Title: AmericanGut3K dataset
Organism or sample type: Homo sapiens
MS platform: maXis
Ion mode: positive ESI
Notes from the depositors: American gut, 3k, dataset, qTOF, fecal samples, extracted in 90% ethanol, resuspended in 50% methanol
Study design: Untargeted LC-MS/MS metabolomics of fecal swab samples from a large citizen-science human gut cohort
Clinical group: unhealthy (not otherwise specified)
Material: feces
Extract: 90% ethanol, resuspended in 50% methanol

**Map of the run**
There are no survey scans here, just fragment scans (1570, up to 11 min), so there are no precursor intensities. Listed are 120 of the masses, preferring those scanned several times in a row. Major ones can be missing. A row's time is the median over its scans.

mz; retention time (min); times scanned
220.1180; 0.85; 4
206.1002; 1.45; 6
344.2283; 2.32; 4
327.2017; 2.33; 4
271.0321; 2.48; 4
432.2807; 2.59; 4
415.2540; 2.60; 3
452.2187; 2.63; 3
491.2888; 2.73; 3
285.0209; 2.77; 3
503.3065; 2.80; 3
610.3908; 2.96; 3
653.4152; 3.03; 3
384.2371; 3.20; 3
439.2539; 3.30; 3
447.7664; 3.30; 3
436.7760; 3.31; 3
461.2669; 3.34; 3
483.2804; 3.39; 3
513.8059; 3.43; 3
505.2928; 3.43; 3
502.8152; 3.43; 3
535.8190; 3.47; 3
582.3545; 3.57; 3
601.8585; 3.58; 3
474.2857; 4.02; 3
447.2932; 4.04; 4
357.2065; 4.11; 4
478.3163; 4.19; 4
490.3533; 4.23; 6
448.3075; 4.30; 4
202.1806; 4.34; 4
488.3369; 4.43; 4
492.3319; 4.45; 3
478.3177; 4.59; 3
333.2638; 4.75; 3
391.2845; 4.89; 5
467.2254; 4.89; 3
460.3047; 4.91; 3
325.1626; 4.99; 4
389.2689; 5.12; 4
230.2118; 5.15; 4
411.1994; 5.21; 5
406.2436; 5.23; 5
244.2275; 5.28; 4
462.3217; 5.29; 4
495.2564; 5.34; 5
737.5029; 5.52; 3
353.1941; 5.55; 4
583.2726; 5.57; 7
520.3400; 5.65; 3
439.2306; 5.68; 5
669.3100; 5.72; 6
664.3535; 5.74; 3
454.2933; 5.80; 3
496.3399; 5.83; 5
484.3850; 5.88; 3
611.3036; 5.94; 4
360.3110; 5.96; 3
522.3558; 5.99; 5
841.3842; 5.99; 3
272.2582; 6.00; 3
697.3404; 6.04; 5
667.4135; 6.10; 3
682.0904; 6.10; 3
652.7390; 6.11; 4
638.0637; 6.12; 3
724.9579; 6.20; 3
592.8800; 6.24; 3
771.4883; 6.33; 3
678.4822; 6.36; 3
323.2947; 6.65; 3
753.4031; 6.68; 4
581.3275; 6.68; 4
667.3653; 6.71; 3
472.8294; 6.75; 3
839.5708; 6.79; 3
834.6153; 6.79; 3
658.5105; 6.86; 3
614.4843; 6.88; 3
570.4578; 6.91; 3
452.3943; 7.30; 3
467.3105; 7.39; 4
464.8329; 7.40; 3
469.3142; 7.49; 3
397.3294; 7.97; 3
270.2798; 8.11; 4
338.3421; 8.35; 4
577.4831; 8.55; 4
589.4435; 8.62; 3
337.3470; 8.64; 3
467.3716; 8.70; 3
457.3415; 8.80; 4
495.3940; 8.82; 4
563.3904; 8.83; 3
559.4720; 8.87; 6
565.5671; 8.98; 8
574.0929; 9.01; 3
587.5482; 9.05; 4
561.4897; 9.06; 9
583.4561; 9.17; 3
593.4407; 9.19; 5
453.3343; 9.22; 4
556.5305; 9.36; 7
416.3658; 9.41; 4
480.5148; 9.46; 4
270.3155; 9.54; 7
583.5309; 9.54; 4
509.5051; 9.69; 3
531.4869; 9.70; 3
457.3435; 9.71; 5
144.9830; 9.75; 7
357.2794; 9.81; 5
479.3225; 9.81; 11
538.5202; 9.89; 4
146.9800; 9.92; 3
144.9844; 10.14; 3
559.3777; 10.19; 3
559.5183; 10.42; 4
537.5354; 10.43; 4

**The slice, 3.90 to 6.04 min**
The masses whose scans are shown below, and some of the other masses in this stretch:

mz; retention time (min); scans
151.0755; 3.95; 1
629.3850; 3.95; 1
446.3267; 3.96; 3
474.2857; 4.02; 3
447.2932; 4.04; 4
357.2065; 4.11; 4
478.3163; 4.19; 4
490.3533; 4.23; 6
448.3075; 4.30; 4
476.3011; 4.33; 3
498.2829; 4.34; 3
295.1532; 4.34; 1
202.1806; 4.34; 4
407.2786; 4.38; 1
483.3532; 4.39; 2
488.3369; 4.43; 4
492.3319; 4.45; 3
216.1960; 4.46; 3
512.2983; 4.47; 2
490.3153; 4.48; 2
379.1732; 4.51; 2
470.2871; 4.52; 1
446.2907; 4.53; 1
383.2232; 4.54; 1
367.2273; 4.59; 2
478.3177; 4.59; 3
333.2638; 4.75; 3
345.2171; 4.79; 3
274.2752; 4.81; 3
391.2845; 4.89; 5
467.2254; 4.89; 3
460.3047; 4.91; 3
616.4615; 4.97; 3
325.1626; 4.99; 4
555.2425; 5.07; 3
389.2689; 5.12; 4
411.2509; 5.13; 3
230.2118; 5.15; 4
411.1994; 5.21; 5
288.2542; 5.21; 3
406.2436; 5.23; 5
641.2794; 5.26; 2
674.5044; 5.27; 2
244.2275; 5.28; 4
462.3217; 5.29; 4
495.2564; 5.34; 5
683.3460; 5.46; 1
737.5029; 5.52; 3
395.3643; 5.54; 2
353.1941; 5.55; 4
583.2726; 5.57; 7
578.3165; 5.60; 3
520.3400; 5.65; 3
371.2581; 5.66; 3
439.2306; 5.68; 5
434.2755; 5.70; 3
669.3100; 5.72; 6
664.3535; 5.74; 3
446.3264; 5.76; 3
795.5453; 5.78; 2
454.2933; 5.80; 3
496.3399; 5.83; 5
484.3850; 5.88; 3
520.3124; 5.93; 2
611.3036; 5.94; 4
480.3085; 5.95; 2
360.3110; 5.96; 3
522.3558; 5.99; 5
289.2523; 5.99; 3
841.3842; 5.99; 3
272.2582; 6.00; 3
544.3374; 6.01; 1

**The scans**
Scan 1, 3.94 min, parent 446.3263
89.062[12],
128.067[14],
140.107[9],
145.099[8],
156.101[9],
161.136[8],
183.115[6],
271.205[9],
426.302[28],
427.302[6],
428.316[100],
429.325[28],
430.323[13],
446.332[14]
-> Ion formula C27H44NO4+; adduct and structure open. A better scan would help confirm this. Estimated probability 0.97.
Fragment ions:
- 140.107 = C8H14NO+
- 156.101 = C8H14NO2+
- 271.205 = C19H27O+ loss of C8H17NO3
- 428.316 = C27H42NO3+ loss of H2O
- 429.325 = C27H43NO3+•

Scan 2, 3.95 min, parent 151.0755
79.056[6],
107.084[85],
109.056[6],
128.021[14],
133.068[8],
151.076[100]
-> Likely formula C9H10O2 ([M+H]+, ion C9H11O2+). Estimated probability 0.88. Class: Benzene and substituted derivatives. A better scan would help confirm this.
Ranked candidates for C9H10O2 [M+H]+:
- 3,4-Dimethylbenzoic acid, Cc1ccc(C(=O)O)cc1C 0.19
- Hydrocinnamic acid, O=C(O)CCc1ccccc1 0.08
- 3,5-dimethylbenzoic acid, Cc1cc(C)cc(C(=O)O)c1 0.07
- 2,3-dimethylbenzoic acid, Cc1cccc(C(=O)O)c1C 0.06
- 2,4-dimethylbenzoic acid, Cc1ccc(C(=O)O)c(C)c1 0.04
- none of these 0.56
Fragment ions:
- 107.084 = C8H11+ loss of CO2
- 151.076 = C9H11O2+ precursor

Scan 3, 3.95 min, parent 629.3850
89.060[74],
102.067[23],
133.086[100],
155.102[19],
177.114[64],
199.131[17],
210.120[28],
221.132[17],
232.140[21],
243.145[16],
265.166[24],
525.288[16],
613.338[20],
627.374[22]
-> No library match. Formula: undetermined. By mass alone: 89.060 C4H9O2+. Often a marker: 89.060 (polyethylene glycol unit); isomers are possible.

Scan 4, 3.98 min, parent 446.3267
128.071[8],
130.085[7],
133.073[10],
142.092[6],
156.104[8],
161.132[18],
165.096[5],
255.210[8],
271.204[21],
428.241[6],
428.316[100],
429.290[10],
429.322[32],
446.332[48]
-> Ion formula C27H44NO4+; adduct and structure open. Estimated probability 0.97. Class: Steroids and steroid derivatives.
Fragment ions:
- 128.071 = C6H10NO2+
- 130.085 = C6H12NO2+
- 161.132 = C12H17+
- 255.210 = C19H27+ loss of C8H17NO4
- 271.204 = C19H27O+ loss of C8H17NO3
- 428.316 = C27H42NO3+ loss of H2O

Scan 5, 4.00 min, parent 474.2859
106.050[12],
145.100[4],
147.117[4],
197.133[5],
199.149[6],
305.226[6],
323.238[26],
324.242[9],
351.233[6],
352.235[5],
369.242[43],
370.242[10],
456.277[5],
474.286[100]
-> Likely formula C27H39NO6 ([M+H]+, ion C27H40NO6+). Estimated probability 0.91. Class: Steroids and steroid derivatives.
Ranked candidates for C27H39NO6 [M+H]+:
- CC(CCC(=O)NC(CO)C(=O)O)C1CCC2C3CCC4=CC(=O)CCC4(C)C3CC(=O)C12C (in silico) 0.19
- none of these 0.81
Fragment ions:
- 106.050 = C3H8NO3+
- 145.100 = C11H13+
- 147.117 = C11H15+
- 197.133 = C15H17+
- 199.149 = C15H19+
- 305.226 = C23H29+ loss of C4H11NO6
- 323.238 = C23H31O+ loss of C4H9NO5
- 351.233 = C24H31O2+ loss of C3H9NO4
- 369.242 = C24H33O3+ loss of C3H7NO3
- 474.286 = C27H40NO6+ precursor

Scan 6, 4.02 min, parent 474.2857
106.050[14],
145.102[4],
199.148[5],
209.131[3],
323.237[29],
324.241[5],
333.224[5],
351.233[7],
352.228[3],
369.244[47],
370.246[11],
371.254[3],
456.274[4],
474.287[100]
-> Likely formula C27H39NO6 ([M+H]+, ion C27H40NO6+). Estimated probability 0.92. Class: Steroids and steroid derivatives.
Ranked candidates for C27H39NO6 [M+H]+:
- CC(CCC(=O)NC(CO)C(=O)O)C1CCC2C3CCC4=CC(=O)CCC4(C)C3CC(=O)C12C (in silico) 0.19
- none of these 0.81
Fragment ions:
- 106.050 = C3H8NO3+
- 145.102 = C11H13+
- 199.148 = C15H19+
- 209.131 = C16H17+
- 323.237 = C23H31O+ loss of C4H9NO5
- 333.224 = C17H33O6+ loss of C10H7N
- 351.233 = C24H31O2+ loss of C3H9NO4
- 352.228 = C23H30NO2+ loss of C4H10O4
- 369.244 = C24H33O3+ loss of C3H7NO3
- 456.274 = C27H38NO5+ loss of H2O
- 474.287 = C27H40NO6+ precursor

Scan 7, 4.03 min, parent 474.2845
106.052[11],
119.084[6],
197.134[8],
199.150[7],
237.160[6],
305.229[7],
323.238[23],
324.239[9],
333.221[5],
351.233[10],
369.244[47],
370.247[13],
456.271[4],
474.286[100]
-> Likely formula C27H39NO6 ([M+H]+, ion C27H40NO6+). Estimated probability 0.90. Class: Steroids and steroid derivatives.
Ranked candidates for C27H39NO6 [M+H]+:
- CC(CCC(=O)NC(CO)C(=O)O)C1CCC2C3CCC4=CC(=O)CCC4(C)C3CC(=O)C12C (in silico) 0.19
- none of these 0.81
Fragment ions:
- 119.084 = C9H11+
- 323.238 = C23H31O+ loss of C4H9NO5
- 333.221 = C24H29O+
- 351.233 = C24H31O2+ loss of C3H9NO4
- 369.244 = C24H33O3+ loss of C3H7NO3
- 456.271 = C27H38NO5+ loss of H2O
- 474.286 = C27H40NO6+ precursor

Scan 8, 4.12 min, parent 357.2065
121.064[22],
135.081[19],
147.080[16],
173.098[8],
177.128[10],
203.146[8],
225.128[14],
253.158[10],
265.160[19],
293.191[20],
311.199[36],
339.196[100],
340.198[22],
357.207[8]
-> Ion formula C22H29O4+; adduct and structure open. Estimated probability 1.00. Class: Steroids and steroid derivatives.
Fragment ions:
- 121.064 = C8H9O+
- 147.080 = C10H11O+
- 177.128 = C12H17O+ loss of C10H12O3
- 225.128 = C16H17O+ loss of C6H12O3
- 253.158 = C18H21O+ loss of C4H8O3
- 265.160 = C19H21O+ loss of C3H8O3
- 293.191 = C21H25O+ loss of CH2O2 + H2O
- 311.199 = C21H27O2+ loss of CH2O2
- 339.196 = C22H27O3+ loss of H2O
- 357.207 = C22H29O4+ precursor

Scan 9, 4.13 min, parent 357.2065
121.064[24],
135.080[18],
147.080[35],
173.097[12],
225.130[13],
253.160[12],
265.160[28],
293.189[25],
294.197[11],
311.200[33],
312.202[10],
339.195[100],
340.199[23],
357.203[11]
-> Likely formula C22H28O4 ([M+H]+, ion C22H29O4+). Estimated probability 0.97. Class: Steroids and steroid derivatives.
Ranked candidates for C22H28O4 [M+H]+:
- CC(C(=O)O)C1CCC2C3CCC4=CC(=O)C=CC4(C)C3C(=O)CC12C 0.08
- CC1CC2C3CCC4=CC(=O)C=CC4(C)C3CCC2(C)C1C(=O)C(=O)O 0.05
- CC(C(=O)O)C1CCC2C3CCC4=CC(=O)C=CC4(C)C3CC(=O)C12C (in silico) 0.05
- CC1CC2C3CCC4=CC(=O)C=CC4(C)C34OC4CC2(C)C1C(=O)CO 0.04
- none of these 0.78
Fragment ions:
- 121.064 = C8H9O+
- 135.080 = C9H11O+
- 147.080 = C10H11O+
- 293.189 = C21H25O+ loss of CH2O2 + H2O
- 294.197 = C21H26O+•
- 311.200 = C21H27O2+ loss of CH2O2
- 339.195 = C22H27O3+ loss of H2O
- 357.203 = C22H29O4+ precursor

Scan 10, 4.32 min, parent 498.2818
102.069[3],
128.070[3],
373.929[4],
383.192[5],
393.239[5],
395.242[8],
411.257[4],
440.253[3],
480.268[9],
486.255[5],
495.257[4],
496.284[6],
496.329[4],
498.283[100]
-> Tentative composition C27H41NNaO6+. A better scan would help confirm this.

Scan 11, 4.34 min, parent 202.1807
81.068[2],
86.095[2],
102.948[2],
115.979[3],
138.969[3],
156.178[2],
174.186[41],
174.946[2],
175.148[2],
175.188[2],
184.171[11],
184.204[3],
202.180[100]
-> Likely formula C11H23NO2 ([M+H]+, ion C11H24NO2+). A better scan would help confirm this. Estimated probability 0.84.
Fragment ions:
- 174.186 = C10H24NO+ loss of CO
- 202.180 = C11H24NO2+ precursor

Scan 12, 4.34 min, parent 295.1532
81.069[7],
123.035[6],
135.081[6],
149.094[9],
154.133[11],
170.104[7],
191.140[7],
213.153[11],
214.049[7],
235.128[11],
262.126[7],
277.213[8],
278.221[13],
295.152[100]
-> Tentative composition C14H24NaO5+. A better scan would help confirm this.

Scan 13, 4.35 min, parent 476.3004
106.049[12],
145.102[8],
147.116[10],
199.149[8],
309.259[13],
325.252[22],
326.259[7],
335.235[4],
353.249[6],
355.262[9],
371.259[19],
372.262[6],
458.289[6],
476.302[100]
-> Likely formula C27H41NO6 ([M+H]+, ion C27H42NO6+). Estimated probability 0.77. Class: Steroids and steroid derivatives.
Fragment ions:
- 106.049 = C3H8NO3+
- 147.116 = C11H15+
- 199.149 = C15H19+
- 309.259 = C23H33+ loss of C4H9NO6
- 325.252 = C23H33O+ loss of C4H9NO5
- 326.259 = C23H34O+•
- 335.235 = C24H31O+
- 355.262 = C24H35O2+ loss of C3H7NO4
- 371.259 = C24H35O3+ loss of C3H7NO3
- 458.289 = C27H40NO5+ loss of H2O
- 476.302 = C27H42NO6+ precursor

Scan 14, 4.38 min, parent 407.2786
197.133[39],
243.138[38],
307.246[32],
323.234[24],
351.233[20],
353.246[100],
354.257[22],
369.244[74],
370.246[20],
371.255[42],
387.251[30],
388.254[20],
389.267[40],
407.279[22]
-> Ion formula C24H39O5+; adduct and structure open. A better scan would help confirm this.

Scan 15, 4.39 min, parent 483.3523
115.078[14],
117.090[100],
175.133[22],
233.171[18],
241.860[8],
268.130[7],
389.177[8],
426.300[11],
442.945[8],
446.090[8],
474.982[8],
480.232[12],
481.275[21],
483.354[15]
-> Likely PPG (8), CC(O)COC(C)COC(C)COC(C)COC(C)COC(C)COC(C)COC(C)CO (C24H50O9, [M+H]+). Estimated probability 0.83. Class: Organooxygen compounds.
Ranked candidates for C24H50O9 [M+H]+:
- PPG (8), CC(O)COC(C)COC(C)COC(C)COC(C)COC(C)COC(C)COC(C)CO 0.83
- CC(O)COC(C)COC(C)COC(C)COCC(C)OCC(C)OCC(C)OCC(C)O 0.05
- none of these 0.12
Fragment ions:
- 117.090 = C6H13O2+
- 175.133 = C9H19O3+
- 483.354 = C24H51O9+ precursor

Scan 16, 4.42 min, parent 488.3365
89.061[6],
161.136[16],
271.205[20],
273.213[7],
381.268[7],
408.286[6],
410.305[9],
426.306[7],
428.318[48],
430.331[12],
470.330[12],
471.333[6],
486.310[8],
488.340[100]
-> Tentative composition C29H46NO5+. Estimated probability 0.87. Class: Steroids and steroid derivatives.
Fragment ions:
- 271.205 = C19H27O+
- 381.268 = C25H35NO2+•
- 410.305 = C27H40NO2+ loss of C2H6O3
- 428.318 = C27H42NO3+ loss of C2H4O2
- 430.331 = C27H44NO3+ loss of C2H2O2
- 488.340 = C29H46NO5+ precursor

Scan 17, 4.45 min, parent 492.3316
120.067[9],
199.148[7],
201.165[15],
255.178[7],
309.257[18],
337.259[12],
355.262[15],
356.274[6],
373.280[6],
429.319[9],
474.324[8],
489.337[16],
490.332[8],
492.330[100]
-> Ion formula C28H46NO6+; adduct and structure open.

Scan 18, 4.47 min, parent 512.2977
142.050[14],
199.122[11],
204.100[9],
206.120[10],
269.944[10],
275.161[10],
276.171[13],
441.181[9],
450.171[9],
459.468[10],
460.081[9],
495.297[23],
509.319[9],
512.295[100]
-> Ion formula C28H43NNaO6+; adduct and structure open. Another ion of the same compound would help confirm this.

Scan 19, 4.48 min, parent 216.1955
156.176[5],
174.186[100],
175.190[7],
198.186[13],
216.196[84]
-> Ion formula C12H26NO2+; adduct and structure open. A better scan would help confirm this.

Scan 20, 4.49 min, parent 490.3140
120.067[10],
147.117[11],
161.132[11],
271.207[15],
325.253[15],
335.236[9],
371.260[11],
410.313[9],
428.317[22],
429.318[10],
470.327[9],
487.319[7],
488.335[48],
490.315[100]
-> Ion formula C28H44NO6+; adduct and structure open. A better scan would help confirm this.

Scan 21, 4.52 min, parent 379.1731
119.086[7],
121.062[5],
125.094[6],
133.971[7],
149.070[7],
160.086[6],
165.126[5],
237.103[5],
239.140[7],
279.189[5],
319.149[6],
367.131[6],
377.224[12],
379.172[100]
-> Tentative composition C18H28NaO7+. A better scan would help confirm this.

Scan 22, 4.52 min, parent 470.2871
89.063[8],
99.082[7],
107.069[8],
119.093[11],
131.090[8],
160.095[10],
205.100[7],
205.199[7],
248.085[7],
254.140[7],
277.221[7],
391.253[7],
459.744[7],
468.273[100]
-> Tentative composition C26H41NNaO5+. A better scan would help confirm this.

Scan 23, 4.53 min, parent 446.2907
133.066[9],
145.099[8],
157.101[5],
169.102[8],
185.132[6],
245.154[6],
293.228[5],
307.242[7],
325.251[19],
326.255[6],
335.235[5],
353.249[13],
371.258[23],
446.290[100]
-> Tentative composition C26H40NO5+. A better scan would help confirm this.

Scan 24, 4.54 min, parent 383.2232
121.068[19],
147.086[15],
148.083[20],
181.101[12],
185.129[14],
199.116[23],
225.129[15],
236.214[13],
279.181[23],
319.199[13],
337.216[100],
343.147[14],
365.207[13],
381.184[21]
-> Ion formula C24H31O4+; adduct and structure open. A better scan would help confirm this. Some main peaks are unassigned, so the spectrum may be mixed.

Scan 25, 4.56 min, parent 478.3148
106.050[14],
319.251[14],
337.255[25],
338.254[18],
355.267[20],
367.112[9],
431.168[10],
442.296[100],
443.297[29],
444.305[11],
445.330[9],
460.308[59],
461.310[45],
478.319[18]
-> Ion formula C27H44NO6+; adduct and structure open. Estimated probability 0.98. Class: Steroids and steroid derivatives.
Ranked candidates for C27H43NO6 [M+H]+:
- 7-oxoserinolithocholic acid, CC(CCC(=O)NC(CO)C(=O)O)C1CCC2C3C(=O)CC4CC(O)CCC4(C)C3CCC12C 0.10
- none of these 0.90
Fragment ions:
- 106.050 = C3H8NO3+
- 319.251 = C20H33NO2+•
- 338.254 = C16H36NO6+ loss of C11H8
- 442.296 = C27H40NO4+ loss of 2 H2O
- 460.308 = C27H42NO5+ loss of H2O
- 461.310 = C27H43NO5+•
- 478.319 = C27H44NO6+ precursor

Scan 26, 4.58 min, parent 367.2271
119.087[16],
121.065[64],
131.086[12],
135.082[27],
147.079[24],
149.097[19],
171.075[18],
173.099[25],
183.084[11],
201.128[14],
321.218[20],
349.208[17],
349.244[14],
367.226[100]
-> Ion formula C24H31O3+; adduct and structure open.

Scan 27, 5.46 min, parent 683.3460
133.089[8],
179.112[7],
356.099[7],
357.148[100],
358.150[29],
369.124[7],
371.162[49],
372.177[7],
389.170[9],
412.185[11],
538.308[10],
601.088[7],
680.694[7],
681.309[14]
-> Formula C37H43FN8O4 ([M+H]+), rings plus double bonds: 20. No structure assigned.
Fragment ions:
- 412.185 = C23H22N7O+

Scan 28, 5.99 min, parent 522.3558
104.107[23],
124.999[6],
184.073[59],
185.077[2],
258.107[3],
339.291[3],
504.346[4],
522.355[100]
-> lysophosphatidylcholine; LPC 18:1; C26H52NO7P; [M+H]+.
Fragment ions:
- 104.107 = C5H14NO+
- 124.999 = C2H6O4P+
- 184.073 = C5H15NO4P+
- 504.346 = C26H51NO6P+ loss of H2O
- 522.355 = C26H53NO7P+ precursor

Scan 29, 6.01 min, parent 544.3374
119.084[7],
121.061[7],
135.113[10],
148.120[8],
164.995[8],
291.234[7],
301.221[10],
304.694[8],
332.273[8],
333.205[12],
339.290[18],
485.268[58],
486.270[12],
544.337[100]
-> Appears at about the same time as scan 28, and together they fit one molecule, C26H52NO7P, as [M+H]+ there and [M+Na]+ here. So this ion is probably C26H52NNaO7P+.

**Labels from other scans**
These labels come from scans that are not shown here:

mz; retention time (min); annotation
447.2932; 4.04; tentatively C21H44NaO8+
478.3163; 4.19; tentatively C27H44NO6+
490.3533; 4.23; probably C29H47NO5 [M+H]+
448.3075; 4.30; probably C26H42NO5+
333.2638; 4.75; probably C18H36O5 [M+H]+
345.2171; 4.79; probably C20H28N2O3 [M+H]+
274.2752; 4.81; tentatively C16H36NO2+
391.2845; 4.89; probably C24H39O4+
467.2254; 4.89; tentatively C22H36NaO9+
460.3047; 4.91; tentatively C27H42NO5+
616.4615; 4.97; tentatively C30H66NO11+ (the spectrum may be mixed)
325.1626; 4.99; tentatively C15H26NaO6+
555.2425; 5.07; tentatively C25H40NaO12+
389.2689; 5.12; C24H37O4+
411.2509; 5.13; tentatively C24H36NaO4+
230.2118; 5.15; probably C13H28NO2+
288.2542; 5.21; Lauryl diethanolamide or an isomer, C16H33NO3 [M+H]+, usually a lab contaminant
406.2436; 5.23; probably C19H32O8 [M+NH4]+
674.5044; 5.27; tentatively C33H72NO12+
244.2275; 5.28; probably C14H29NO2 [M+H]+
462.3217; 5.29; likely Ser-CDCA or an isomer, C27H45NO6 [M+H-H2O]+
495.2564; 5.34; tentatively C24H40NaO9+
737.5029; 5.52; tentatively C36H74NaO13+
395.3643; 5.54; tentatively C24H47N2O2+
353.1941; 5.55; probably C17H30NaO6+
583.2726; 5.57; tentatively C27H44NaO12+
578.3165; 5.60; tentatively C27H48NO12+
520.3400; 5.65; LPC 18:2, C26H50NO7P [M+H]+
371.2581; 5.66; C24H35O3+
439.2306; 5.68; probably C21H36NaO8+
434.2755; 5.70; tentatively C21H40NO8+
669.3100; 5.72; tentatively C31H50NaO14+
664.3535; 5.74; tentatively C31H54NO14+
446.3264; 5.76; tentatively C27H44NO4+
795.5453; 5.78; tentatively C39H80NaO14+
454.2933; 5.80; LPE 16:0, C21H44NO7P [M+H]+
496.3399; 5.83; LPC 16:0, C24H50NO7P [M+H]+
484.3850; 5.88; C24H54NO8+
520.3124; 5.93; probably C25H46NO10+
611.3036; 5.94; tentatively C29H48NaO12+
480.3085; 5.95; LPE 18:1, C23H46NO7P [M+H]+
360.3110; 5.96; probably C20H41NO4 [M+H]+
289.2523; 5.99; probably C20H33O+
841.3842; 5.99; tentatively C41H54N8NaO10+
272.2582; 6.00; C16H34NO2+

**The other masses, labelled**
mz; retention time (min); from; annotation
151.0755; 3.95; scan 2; probably C9H10O2 [M+H]+
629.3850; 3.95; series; probably an ethoxylated polymer, one of a series with steps of C2H4O
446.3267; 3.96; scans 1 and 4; probably C27H44NO4+
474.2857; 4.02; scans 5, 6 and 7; probably C27H39NO6 [M+H]+
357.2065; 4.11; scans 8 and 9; probably C22H28O4 [M+H]+
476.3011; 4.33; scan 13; probably C27H41NO6 [M+H]+
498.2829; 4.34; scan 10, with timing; probably [M+Na]+ of the molecule that gives 476.3011 (C27H41NO6)
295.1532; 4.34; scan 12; tentatively C14H24NaO5+
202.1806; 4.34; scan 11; probably C11H23NO2 [M+H]+
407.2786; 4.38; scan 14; probably C24H39O5+
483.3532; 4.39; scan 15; likely PPG (8), C24H50O9 [M+H]+, usually a lab contaminant
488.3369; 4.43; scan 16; tentatively C29H46NO5+
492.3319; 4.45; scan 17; probably C28H46NO6+
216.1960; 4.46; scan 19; probably C12H26NO2+
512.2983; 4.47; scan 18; probably C28H43NNaO6+
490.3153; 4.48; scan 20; probably C28H44NO6+
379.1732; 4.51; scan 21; tentatively C18H28NaO7+
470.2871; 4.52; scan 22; tentatively C26H41NNaO5+
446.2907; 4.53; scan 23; tentatively C26H40NO5+
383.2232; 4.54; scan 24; probably C24H31O4+ (the spectrum may be mixed)
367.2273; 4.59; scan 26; probably C24H31O3+
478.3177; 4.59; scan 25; C27H44NO6+
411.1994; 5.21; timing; probably [M+Na]+ of the molecule that gives 406.2436 (C19H32O8)
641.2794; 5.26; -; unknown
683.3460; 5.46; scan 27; probably C37H43FN8O4 [M+H]+
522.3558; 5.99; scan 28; LPC 18:1, C26H52NO7P [M+H]+
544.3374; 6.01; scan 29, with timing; probably [M+Na]+ of the molecule that gives 522.3558 (LPC 18:1)

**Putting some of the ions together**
- At 4.33 min, 2 masses probably come from one molecule, C27H41NO6: 476.3011 [M+H]+ and 498.2829 [M+Na]+.
- At 5.23 min, 2 masses probably come from one molecule, C19H32O8: 406.2436 [M+NH4]+ and 411.1994 [M+Na]+.
- At 5.99 min, 2 masses probably come from one molecule, LPC 18:1 (C26H52NO7P): 522.3558 [M+H]+ and 544.3374 [M+Na]+.